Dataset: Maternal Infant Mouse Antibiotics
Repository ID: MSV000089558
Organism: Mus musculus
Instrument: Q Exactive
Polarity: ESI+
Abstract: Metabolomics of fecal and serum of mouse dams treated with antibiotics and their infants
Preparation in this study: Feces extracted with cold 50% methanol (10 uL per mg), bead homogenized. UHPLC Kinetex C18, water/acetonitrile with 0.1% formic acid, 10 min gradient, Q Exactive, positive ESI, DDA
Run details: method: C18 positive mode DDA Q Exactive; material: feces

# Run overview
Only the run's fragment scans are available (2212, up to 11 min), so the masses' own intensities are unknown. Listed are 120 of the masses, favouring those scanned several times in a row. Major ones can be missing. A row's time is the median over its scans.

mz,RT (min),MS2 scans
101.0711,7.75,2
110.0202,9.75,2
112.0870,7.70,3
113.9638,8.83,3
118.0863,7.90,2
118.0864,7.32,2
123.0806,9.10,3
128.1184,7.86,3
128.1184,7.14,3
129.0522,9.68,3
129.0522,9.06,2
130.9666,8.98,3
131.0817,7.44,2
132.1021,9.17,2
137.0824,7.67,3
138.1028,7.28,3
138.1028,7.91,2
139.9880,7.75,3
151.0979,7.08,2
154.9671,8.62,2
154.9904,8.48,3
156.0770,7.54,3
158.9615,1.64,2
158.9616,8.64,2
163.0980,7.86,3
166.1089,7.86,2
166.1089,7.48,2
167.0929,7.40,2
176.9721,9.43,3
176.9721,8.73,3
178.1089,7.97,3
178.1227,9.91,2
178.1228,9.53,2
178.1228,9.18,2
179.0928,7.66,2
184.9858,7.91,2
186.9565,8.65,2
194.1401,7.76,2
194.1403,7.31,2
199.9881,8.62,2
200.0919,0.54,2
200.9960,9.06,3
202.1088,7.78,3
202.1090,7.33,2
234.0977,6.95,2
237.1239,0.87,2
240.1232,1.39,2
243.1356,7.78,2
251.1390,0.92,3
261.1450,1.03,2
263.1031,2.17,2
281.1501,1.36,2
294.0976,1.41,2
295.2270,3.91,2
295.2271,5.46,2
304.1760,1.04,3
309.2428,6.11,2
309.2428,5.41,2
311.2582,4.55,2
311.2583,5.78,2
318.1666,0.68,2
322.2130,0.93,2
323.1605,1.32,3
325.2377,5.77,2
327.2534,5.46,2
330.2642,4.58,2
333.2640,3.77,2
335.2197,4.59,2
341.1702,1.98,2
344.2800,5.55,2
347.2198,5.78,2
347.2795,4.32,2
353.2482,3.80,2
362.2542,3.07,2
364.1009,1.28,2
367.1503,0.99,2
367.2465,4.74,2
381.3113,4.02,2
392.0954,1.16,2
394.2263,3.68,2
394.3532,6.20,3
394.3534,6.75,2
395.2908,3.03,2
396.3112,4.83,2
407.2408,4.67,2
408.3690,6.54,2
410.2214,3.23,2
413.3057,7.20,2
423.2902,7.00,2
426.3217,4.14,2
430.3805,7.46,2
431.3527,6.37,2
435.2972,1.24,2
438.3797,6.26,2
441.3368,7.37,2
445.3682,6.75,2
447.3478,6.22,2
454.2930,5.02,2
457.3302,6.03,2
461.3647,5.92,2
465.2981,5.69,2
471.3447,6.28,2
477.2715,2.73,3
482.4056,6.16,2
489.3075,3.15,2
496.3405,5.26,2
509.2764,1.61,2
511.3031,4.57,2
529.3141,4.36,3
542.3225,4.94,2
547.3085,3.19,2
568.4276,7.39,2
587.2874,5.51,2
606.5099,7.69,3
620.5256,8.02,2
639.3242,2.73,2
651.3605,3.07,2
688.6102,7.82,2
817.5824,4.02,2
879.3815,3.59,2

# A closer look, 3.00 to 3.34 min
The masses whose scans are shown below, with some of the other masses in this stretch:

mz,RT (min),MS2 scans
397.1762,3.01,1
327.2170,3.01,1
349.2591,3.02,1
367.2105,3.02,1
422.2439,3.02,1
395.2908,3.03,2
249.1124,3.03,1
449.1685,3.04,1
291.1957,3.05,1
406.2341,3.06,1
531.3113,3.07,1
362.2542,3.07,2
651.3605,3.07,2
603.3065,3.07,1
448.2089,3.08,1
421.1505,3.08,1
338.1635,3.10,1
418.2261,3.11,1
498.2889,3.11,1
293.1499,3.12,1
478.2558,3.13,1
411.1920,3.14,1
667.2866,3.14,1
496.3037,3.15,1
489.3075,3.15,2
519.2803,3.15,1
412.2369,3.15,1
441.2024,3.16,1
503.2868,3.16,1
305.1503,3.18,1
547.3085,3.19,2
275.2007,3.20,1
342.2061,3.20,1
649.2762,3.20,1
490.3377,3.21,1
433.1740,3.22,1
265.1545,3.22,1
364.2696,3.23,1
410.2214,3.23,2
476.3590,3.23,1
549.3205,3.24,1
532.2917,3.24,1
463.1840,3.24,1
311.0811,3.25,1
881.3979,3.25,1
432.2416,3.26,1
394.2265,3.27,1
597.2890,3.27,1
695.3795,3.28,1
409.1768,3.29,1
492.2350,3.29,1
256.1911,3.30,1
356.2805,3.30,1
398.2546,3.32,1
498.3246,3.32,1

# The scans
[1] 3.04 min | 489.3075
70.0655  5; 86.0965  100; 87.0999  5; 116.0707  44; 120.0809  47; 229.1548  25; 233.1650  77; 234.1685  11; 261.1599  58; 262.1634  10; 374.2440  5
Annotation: C26H41N4O5+; most likely C26H40N4O5 as [M+H]+. No structure assigned. (p = 0.99). Class: Polypeptides.
Candidates for C26H40N4O5 [M+H]+, with the chance of each:
- CCC(C)C(N)C(=O)NC(Cc1ccccc1)C(=O)NC(C(=O)N1CCCC1C(=O)O)C(C)CC (in silico), p=0.09
- CCC(C)C(N)C(=O)NC(Cc1ccccc1)C(=O)NC(CC(C)C)C(=O)N1CCCC1C(=O)O (in silico), p=0.03
- CCC(C)C(NC(=O)C(Cc1ccccc1)NC(=O)C(N)CC(C)C)C(=O)N1CCCC1C(=O)O (in silico), p=0.03
- none of these, p=0.85
Fragment ions:
- 70.0655 C4H8N+
- 86.0965 C5H12N+
- 116.0707 C5H10NO2+
- 120.0809 C8H10N+
- 229.1548 C11H21N2O3+
- 233.1650 C14H21N2O+
- 261.1599 C15H21N2O2+
- 374.2440 C21H32N3O3+ loss of C5H9NO2

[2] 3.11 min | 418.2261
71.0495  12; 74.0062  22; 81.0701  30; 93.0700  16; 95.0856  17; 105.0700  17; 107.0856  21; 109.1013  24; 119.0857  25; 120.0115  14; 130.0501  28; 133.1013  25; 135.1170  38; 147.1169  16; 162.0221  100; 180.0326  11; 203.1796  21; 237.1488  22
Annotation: C20H36NO6S+; most likely C20H35NO6S as [M+H]+. No structure assigned. (p = 0.89).
Candidates for C20H35NO6S [M+H]+, with the chance of each:
- CC(=O)NC(CS(=O)CC=C(C)CCC=C(C)CCC(O)C(C)(C)O)C(=O)O (in silico), p=0.15
- none of these, p=0.85
Fragment ions:
- 71.0495 C4H7O+
- 74.0062 C2H4NS+
- 81.0701 C6H9+
- 93.0700 C7H9+
- 95.0856 C7H11+
- 105.0700 C8H9+
- 107.0856 C8H11+
- 109.1013 C8H13+
- 119.0857 C9H11+
- 120.0115 C3H6NO2S+
- 130.0501 C5H8NO3+
- 133.1013 C10H13+
- 135.1170 C10H15+
- 147.1169 C11H15+
- 162.0221 C5H8NO3S+
- 180.0326 C5H10NO4S+
- 203.1796 C15H23+
- 237.1488 C14H21O3+ loss of C6H15NO3S

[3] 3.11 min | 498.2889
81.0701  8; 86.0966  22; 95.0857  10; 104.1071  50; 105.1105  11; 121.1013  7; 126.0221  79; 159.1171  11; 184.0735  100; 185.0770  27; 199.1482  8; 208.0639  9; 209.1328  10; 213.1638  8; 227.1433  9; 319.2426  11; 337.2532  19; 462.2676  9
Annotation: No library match. Formula candidates: C26H44NO6S+ 0.70. If C26H44NO6S+: fragments: 462.2676 C26H40NO4S+, 337.2532 C24H33O+, 319.2426 C24H31+, 227.1433 C16H19O+, 213.1638 C16H21+, 209.1328 C16H17+, 208.0639 C7H14NO4S+, 199.1482 C15H19+, 159.1171 C12H15+, 126.0221 C2H8NO3S+, 104.1071 C5H14NO+, 95.0857 C7H11+, 86.0966 C5H12N+, 81.0701 C6H9+.

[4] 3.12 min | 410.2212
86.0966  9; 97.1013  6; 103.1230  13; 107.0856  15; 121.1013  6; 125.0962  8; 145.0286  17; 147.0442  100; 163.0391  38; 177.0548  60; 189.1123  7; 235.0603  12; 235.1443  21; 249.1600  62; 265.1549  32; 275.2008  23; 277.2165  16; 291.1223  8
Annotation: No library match. No formula scored well. Low-mass fragments fit 125.0962 C8H13O+, 107.0856 C8H11+, 103.1230 C5H15N2+, 97.1013 C7H13+, 86.0966 C5H12N+.

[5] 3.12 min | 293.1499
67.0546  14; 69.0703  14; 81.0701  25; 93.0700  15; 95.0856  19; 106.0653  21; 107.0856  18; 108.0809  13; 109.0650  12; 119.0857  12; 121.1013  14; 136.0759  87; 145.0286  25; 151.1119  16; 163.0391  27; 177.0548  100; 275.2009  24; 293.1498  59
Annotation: Best ion formula, uncertain: C15H21N2O4+. (p = 0.53).
Fragment ions:
- 67.0546 C5H7+
- 69.0703 C5H9+
- 81.0701 C6H9+
- 93.0700 C7H9+
- 95.0856 C7H11+ loss of C8H10N2O4
- 106.0653 C7H8N+ loss of C8H13NO4
- 107.0856 C8H11+ loss of C7H10N2O4
- 108.0809 C7H10N+ loss of C8H11NO4
- 109.0650 C7H9O+ loss of C8H12N2O3
- 119.0857 C9H11+ loss of C6H10N2O4
- 136.0759 C8H10NO+ loss of C7H11NO3
- 145.0286 C9H5O2+ loss of C6H16N2O2
- 151.1119 C10H15O+ loss of C5H6N2O3
- 163.0391 C9H7O3+ loss of C6H14N2O
- 177.0548 C10H9O3+ loss of C5H12N2O
- 293.1498 precursor

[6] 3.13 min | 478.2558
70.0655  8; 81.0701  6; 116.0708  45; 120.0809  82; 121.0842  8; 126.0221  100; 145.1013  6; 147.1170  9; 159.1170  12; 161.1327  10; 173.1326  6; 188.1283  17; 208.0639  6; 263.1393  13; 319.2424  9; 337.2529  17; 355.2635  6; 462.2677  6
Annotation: C24H36N3O7+; most likely C24H35N3O7 as [M+H]+. No structure assigned. A better scan would help confirm this. (p = 0.91).
Fragment ions:
- 70.0655 C4H8N+
- 81.0701 C6H9+
- 116.0708 C5H10NO2+
- 120.0809 C8H10N+
- 145.1013 C11H13+
- 147.1170 C11H15+
- 159.1170 C12H15+
- 161.1327 C12H17+
- 173.1326 C13H17+
- 188.1283 C9H18NO3+
- 263.1393 C14H19N2O3+

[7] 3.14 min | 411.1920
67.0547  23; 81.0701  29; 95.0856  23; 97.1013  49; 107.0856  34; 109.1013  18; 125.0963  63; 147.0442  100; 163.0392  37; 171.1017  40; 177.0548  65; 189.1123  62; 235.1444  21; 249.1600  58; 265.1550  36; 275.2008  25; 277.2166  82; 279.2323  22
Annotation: C23H27N2O5+; most likely C23H26N2O5 as [M+H]+. No structure assigned. (p = 0.77).
Candidates for C23H26N2O5 [M+H]+, with the chance of each:
- COc1cc(C=CC(=O)NCCCCNC(=O)C=Cc2ccc(O)cc2)ccc1O, p=0.35
- Coumaroyl feruloylputrescine, COc1cc(C=CC(=O)N(CCCCN)C(=O)C=Cc2ccc(O)cc2)ccc1O, p=0.08
- none of these, p=0.57
Fragment ions:
- 67.0547 C5H7+
- 81.0701 C6H9+
- 95.0856 C7H11+
- 97.1013 C7H13+
- 107.0856 C8H11+
- 109.1013 C8H13+
- 125.0963 C8H13O+
- 147.0442 C9H7O2+
- 163.0392 C9H7O3+
- 171.1017 C9H15O3+
- 177.0548 C10H9O3+
- 189.1123 C9H17O4+
- 235.1444 C13H19N2O2+ loss of C10H8O3
- 249.1600 C14H21N2O2+ loss of C9H6O3
- 265.1550 C14H21N2O3+ loss of C9H6O2

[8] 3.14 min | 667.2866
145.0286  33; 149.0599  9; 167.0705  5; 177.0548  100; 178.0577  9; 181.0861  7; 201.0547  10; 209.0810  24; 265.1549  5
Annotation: Best ion formula, uncertain: C35H43N2O11+. (p = 0.75).
Fragment ions:
- 145.0286 C9H5O2+
- 149.0599 C9H9O2+
- 167.0705 C9H11O3+
- 177.0548 C10H9O3+
- 181.0861 C10H13O3+
- 201.0547 C12H9O3+
- 209.0810 C11H13O4+
- 265.1549 C14H21N2O3+

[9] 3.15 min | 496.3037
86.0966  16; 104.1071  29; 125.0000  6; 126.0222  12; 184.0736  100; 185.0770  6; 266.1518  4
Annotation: C23H47NO8P+; most likely C23H46NO8P as [M+H]+. No structure assigned. (p = 0.96). Class: Glycerophospholipids.
Fragment ions:
- 86.0966 C5H12N+
- 104.1071 C5H14NO+
- 125.0000 C2H6O4P+
- 184.0736 C5H15NO4P+
- 266.1518 C11H25NO4P+

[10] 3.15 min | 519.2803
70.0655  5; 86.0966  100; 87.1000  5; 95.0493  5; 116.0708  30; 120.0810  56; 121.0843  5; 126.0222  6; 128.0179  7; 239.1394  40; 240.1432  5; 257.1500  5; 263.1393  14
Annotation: Best ion formula, uncertain: C26H39N4O7+. (p = 0.80).
Fragment ions:
- 70.0655 C4H8N+
- 86.0966 C5H12N+
- 95.0493 C6H7O+
- 116.0708 C5H10NO2+
- 120.0810 C8H10N+
- 239.1394 C12H19N2O3+
- 257.1500 C12H21N2O4+
- 263.1393 C14H19N2O3+

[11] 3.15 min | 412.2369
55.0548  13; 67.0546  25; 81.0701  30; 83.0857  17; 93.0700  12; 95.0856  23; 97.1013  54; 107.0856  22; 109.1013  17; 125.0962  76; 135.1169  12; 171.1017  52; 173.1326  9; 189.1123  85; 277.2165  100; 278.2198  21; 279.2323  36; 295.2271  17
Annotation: Best ion formula, uncertain: C18H38NO7S+. A better scan would help confirm this. (p = 0.71).
Fragment ions:
- 55.0548 C4H7+
- 67.0546 C5H7+
- 81.0701 C6H9+
- 83.0857 C6H11+
- 93.0700 C7H9+
- 95.0856 C7H11+
- 97.1013 C7H13+
- 107.0856 C8H11+
- 109.1013 C8H13+
- 125.0962 C8H13O+
- 135.1169 C10H15+
- 171.1017 C9H15O3+
- 173.1326 C13H17+
- 189.1123 C9H17O4+

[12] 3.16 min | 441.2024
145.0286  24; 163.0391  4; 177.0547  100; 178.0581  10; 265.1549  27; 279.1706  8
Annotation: [M+H]+ of Diferuloyl putrescine (C24H28N2O6); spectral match. COc1cc(C=CC(=O)NCCCCNC(=O)C=Cc2ccc(O)c(OC)c2)ccc1O.
Fragment ions:
- 145.0286 C9H5O2+
- 177.0547 C10H9O3+ feruloyl acylium
- 265.1549 C14H21N2O3+ (*NCCCCNC(=O)C=Cc1ccc(O)c(OC)c1)

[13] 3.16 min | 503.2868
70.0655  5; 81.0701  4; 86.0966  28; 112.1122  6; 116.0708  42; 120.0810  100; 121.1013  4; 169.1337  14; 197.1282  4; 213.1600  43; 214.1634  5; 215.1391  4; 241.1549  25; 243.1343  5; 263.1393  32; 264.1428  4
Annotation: C26H39N4O6+; most likely C26H38N4O6 as [M+H]+. No structure assigned. (p = 0.92).
Fragment ions:
- 70.0655 C4H8N+
- 81.0701 C6H9+
- 86.0966 C5H12N+
- 112.1122 C7H14N+
- 116.0708 C5H10NO2+
- 120.0810 C8H10N+
- 169.1337 C9H17N2O+
- 197.1282 C10H17N2O2+
- 213.1600 C11H21N2O2+
- 215.1391 C10H19N2O3+
- 241.1549 C12H21N2O3+
- 243.1343 C11H19N2O4+
- 263.1393 C14H19N2O3+

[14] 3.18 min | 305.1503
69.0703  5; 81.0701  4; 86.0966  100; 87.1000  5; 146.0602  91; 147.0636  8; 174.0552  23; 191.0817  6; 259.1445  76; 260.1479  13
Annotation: C16H21N2O4+; most likely C16H20N2O4 as [M+H]+. No structure assigned. (p = 0.98).
Candidates for C16H20N2O4 [M+H]+, with the chance of each:
- CCC(C)C(NC(=O)CC1C(=O)Nc2ccccc21)C(=O)O (in silico), p=0.19
- none of these, p=0.81
Fragment ions:
- 69.0703 C5H9+
- 81.0701 C6H9+
- 86.0966 C5H12N+
- 146.0602 C9H8NO+ loss of C7H13NO3
- 174.0552 C10H8NO2+ loss of C6H13NO2
- 191.0817 C10H11N2O2+ loss of C6H10O2
- 259.1445 C15H19N2O2+ loss of CH2O2

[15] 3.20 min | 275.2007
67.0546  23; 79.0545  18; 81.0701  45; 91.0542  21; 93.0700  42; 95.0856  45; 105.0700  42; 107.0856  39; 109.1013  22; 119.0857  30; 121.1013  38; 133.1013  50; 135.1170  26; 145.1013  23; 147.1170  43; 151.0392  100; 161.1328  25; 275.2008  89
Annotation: The ion is C18H27O2+. (p = 1.00).
Fragment ions:
- 67.0546 C5H7+
- 79.0545 C6H7+ loss of C12H20O2
- 81.0701 C6H9+ loss of C12H18O2
- 91.0542 C7H7+ loss of C11H20O2
- 93.0700 C7H9+ loss of C11H18O2
- 95.0856 C7H11+ loss of C11H16O2
- 105.0700 C8H9+ loss of C10H18O2
- 107.0856 C8H11+ loss of C10H16O2
- 109.1013 C8H13+ loss of C10H14O2
- 119.0857 C9H11+ loss of C9H16O2
- 133.1013 C10H13+ loss of C8H14O2
- 135.1170 C10H15+ loss of C8H12O2
- 145.1013 C11H13+ loss of C7H14O2
- 147.1170 C11H15+ loss of C7H12O2
- 161.1328 C12H17+ loss of C6H10O2
- 275.2008 precursor

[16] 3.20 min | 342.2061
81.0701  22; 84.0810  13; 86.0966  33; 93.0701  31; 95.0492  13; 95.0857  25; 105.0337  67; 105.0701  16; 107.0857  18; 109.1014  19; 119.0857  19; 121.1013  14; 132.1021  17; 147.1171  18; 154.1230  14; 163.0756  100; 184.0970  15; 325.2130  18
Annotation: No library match. Formula candidates: C21H28NO3+ 0.56. Top candidate: [M+H]+ of C21H27NO3. If C21H28NO3+: assigned product ions: 184.0970 C9H14NO3+, 163.0756 C10H11O2+, 154.1230 C9H16NO+, 147.1171 C11H15+, 132.1021 C6H14NO2+, 119.0857 C9H11+, 109.1014 C8H13+, 107.0857 C8H11+, 105.0701 C8H9+, 105.0337 C7H5O+, 95.0857 C7H11+, 95.0492 C6H7O+, 93.0701 C7H9+, 86.0966 C5H12N+, 84.0810 C5H10N+, 81.0701 C6H9+.

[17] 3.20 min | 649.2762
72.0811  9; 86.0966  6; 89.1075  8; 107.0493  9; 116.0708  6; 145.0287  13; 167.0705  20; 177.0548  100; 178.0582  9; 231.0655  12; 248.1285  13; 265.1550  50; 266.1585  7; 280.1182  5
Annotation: Best ion formula, uncertain: C35H41N2O10+. (p = 0.82).
Fragment ions:
- 72.0811 C4H10N+
- 86.0966 C5H12N+
- 89.1075 C4H13N2+
- 107.0493 C7H7O+
- 116.0708 C5H10NO2+
- 145.0287 C9H5O2+
- 167.0705 C9H11O3+
- 177.0548 C10H9O3+
- 231.0655 C13H11O4+
- 248.1285 C14H18NO3+
- 265.1550 C14H21N2O3+
- 280.1182 C14H18NO5+

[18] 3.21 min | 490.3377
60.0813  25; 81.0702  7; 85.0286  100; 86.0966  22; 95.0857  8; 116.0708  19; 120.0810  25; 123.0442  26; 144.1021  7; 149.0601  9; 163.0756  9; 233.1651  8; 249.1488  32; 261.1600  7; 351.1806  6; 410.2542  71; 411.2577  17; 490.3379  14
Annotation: Tentatively the lipid CAR 18:1;O4 (C25H47NO8, [M+H]+). (p = 0.90).
Fragment ions:
- 60.0813 C3H10N+
- 81.0702 C6H9+
- 85.0286 C4H5O2+
- 86.0966 C5H12N+
- 95.0857 C7H11+
- 116.0708 C5H10NO2+
- 120.0810 C8H10N+
- 123.0442 C7H7O2+
- 144.1021 C7H14NO2+
- 149.0601 C9H9O2+
- 163.0756 C10H11O2+
- 249.1488 C15H21O3+
- 410.2542 C22H36NO6+
- 490.3379 precursor

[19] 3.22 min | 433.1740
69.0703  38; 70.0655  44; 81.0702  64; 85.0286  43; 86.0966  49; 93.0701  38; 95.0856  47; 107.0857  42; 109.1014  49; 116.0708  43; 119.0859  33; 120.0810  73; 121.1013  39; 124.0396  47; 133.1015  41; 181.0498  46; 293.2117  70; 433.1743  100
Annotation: Appears at about the same time as scan 7, and the two masses fit one molecule, C23H26N2O5, as [M+H]+ there and [M+Na]+ here. Tentatively COc1cc(C=CC(=O)NCCCCNC(=O)C=Cc2ccc(O)cc2)ccc1O (C23H26N2O5, [M+Na]+). This ion alone may not settle the call. (p = 0.66).
Fragment ions:
- 69.0703 C5H9+
- 70.0655 C4H8N+
- 81.0702 C6H9+
- 85.0286 C4H5O2+
- 86.0966 C5H12N+
- 93.0701 C7H9+
- 95.0856 C7H11+
- 107.0857 C8H11+
- 109.1014 C8H13+
- 116.0708 C5H10NO2+
- 119.0859 C9H11+
- 120.0810 C8H10N+
- 124.0396 C6H6NO2+
- 133.1015 C10H13+
- 181.0498 C9H9O4+
- 433.1743 precursor

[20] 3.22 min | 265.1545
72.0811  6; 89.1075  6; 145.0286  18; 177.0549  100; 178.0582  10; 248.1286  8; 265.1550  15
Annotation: C14H20N2O3, seen as [M+H]+. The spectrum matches Feruloylputrescine, COc1cc(C=CC(=O)NCCCCN)ccc1O (MSI level 2).
Fragment ions:
- 72.0811 C4H10N+ (*CCCCN)
- 89.1075 C4H13N2+ (*NCCCCN)
- 145.0286 C9H5O2+
- 177.0549 C10H9O3+ feruloyl acylium
- 248.1286 C14H18NO3+ loss of NH3
- 265.1550 precursor

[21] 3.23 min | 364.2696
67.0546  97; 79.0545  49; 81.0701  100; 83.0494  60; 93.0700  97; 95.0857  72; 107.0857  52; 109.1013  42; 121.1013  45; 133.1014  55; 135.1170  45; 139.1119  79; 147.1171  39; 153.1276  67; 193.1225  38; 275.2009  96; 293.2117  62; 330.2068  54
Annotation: The ion is C18H38NO6+. (p = 1.00).
Fragment ions:
- 67.0546 C5H7+
- 79.0545 C6H7+
- 81.0701 C6H9+
- 83.0494 C5H7O+
- 93.0700 C7H9+
- 95.0857 C7H11+
- 107.0857 C8H11+
- 109.1013 C8H13+
- 133.1014 C10H13+
- 135.1170 C10H15+
- 139.1119 C9H15O+
- 147.1171 C11H15+
- 153.1276 C10H17O+
- 193.1225 C12H17O2+
- 275.2009 C18H27O2+
- 293.2117 C18H29O3+

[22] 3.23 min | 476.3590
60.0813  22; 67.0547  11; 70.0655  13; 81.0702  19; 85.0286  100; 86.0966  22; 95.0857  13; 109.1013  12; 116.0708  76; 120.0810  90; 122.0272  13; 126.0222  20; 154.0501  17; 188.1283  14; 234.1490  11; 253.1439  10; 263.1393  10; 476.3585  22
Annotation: Tentatively the lipid CAR 18:0;O3 (C25H49NO7, [M+H]+). A better scan would help confirm this. (p = 0.76).
Fragment ions:
- 60.0813 C3H10N+
- 67.0547 C5H7+
- 70.0655 C4H8N+
- 81.0702 C6H9+
- 85.0286 C4H5O2+
- 86.0966 C5H12N+
- 95.0857 C7H11+
- 109.1013 C8H13+
- 116.0708 C5H10NO2+
- 120.0810 C8H10N+
- 154.0501 C7H8NO3+
- 188.1283 C9H18NO3+
- 234.1490 C14H20NO2+
- 253.1439 C14H21O4+
- 476.3585 precursor

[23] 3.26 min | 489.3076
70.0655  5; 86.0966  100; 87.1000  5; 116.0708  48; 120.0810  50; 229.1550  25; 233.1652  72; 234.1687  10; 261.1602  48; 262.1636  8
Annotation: C26H41N4O5+; most likely C26H40N4O5 as [M+H]+. No structure assigned. (p = 0.99). Class: Polypeptides.
Candidates for C26H40N4O5 [M+H]+, with the chance of each:
- CCC(C)C(N)C(=O)NC(Cc1ccccc1)C(=O)NC(C(=O)N1CCCC1C(=O)O)C(C)CC (in silico), p=0.09
- CCC(C)C(N)C(=O)NC(Cc1ccccc1)C(=O)NC(CC(C)C)C(=O)N1CCCC1C(=O)O (in silico), p=0.03
- CCC(C)C(NC(=O)C(Cc1ccccc1)NC(=O)C(N)CC(C)C)C(=O)N1CCCC1C(=O)O (in silico), p=0.03
- none of these, p=0.85
Fragment ions:
- 70.0655 C4H8N+
- 86.0966 C5H12N+
- 116.0708 C5H10NO2+
- 120.0810 C8H10N+
- 229.1550 C11H21N2O3+
- 233.1652 C14H21N2O+
- 261.1602 C15H21N2O2+

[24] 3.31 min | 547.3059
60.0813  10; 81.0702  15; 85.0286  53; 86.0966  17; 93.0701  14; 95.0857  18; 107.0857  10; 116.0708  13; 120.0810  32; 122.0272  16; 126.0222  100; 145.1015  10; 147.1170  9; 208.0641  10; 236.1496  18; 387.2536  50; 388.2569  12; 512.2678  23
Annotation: C26H47N2O8S+; most likely C26H43NO8S as [M+NH4]+. No structure assigned. (p = 0.83).
Fragment ions:
- 60.0813 C3H10N+
- 81.0702 C6H9+
- 85.0286 C4H5O2+
- 86.0966 C5H12N+
- 93.0701 C7H9+
- 95.0857 C7H11+
- 107.0857 C8H11+
- 116.0708 C5H10NO2+
- 120.0810 C8H10N+
- 122.0272 C3H8NO2S+
- 126.0222 C2H8NO3S+
- 145.1015 C11H13+
- 147.1170 C11H15+
- 208.0641 C7H14NO4S+
- 236.1496 C10H22NO5+
- 387.2536 C24H35O4+
- 512.2678 C26H42NO7S+ loss of H2O + NH3

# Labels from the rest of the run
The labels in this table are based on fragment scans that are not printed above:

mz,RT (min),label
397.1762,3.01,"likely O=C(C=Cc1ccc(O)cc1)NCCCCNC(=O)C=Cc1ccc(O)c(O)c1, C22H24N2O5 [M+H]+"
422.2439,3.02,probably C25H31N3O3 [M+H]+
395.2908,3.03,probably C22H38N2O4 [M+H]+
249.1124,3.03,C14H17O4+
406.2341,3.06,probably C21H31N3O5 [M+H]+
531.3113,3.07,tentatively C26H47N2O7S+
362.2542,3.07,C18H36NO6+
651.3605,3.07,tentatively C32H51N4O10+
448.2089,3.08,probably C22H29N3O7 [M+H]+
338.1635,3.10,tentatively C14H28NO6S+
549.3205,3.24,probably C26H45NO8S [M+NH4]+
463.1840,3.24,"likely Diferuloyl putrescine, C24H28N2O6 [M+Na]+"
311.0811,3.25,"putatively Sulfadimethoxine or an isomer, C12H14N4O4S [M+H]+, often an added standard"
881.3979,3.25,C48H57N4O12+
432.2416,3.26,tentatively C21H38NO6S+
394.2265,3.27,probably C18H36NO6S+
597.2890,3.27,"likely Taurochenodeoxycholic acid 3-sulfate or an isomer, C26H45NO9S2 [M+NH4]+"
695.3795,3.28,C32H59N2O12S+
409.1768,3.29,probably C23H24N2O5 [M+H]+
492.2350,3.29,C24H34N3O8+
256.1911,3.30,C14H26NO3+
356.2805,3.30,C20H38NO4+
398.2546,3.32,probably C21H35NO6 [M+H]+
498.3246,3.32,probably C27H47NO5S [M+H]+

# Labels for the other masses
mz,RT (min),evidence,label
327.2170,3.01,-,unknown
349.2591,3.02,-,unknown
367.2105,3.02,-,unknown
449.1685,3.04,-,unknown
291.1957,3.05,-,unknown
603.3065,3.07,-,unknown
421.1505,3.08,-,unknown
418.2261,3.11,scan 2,probably C20H35NO6S [M+H]+
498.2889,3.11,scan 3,unknown
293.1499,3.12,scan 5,tentatively C15H21N2O4+
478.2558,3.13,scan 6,probably C24H35N3O7 [M+H]+
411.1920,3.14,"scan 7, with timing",probably [M+H]+ of the molecule that gives 433.1740 (C23H26N2O5)
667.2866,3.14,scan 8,tentatively C35H43N2O11+
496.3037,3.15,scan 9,probably C23H46NO8P [M+H]+
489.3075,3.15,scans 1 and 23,probably C26H40N4O5 [M+H]+
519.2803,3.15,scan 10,tentatively C26H39N4O7+
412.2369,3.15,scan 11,tentatively C18H38NO7S+
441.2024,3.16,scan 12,"putatively Diferuloyl putrescine, C24H28N2O6 [M+H]+"
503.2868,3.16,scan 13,probably C26H38N4O6 [M+H]+
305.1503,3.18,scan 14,probably C16H20N2O4 [M+H]+
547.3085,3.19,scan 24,probably C26H43NO8S [M+NH4]+
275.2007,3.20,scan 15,C18H27O2+
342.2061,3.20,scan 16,unknown
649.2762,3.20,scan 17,tentatively C35H41N2O10+
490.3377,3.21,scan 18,"tentatively CAR 18:1;O4, C25H47NO8 [M+H]+"
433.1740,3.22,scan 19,"tentatively COc1cc(C=CC(=O)NCCCCNC(=O)C=Cc2ccc(O)cc2)ccc1O, C23H26N2O5 [M+Na]+"
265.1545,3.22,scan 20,"putatively Feruloylputrescine, C14H20N2O3 [M+H]+"
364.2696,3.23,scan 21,C18H38NO6+
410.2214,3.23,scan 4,unknown
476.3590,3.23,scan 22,"tentatively CAR 18:0;O3, C25H49NO7 [M+H]+"
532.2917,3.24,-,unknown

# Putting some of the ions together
- At 3.22 min, 2 masses probably come from one molecule, tentatively COc1cc(C=CC(=O)NCCCCNC(=O)C=Cc2ccc(O)cc2)ccc1O (C23H26N2O5): 433.1740 [M+Na]+ and 411.1920 [M+H]+.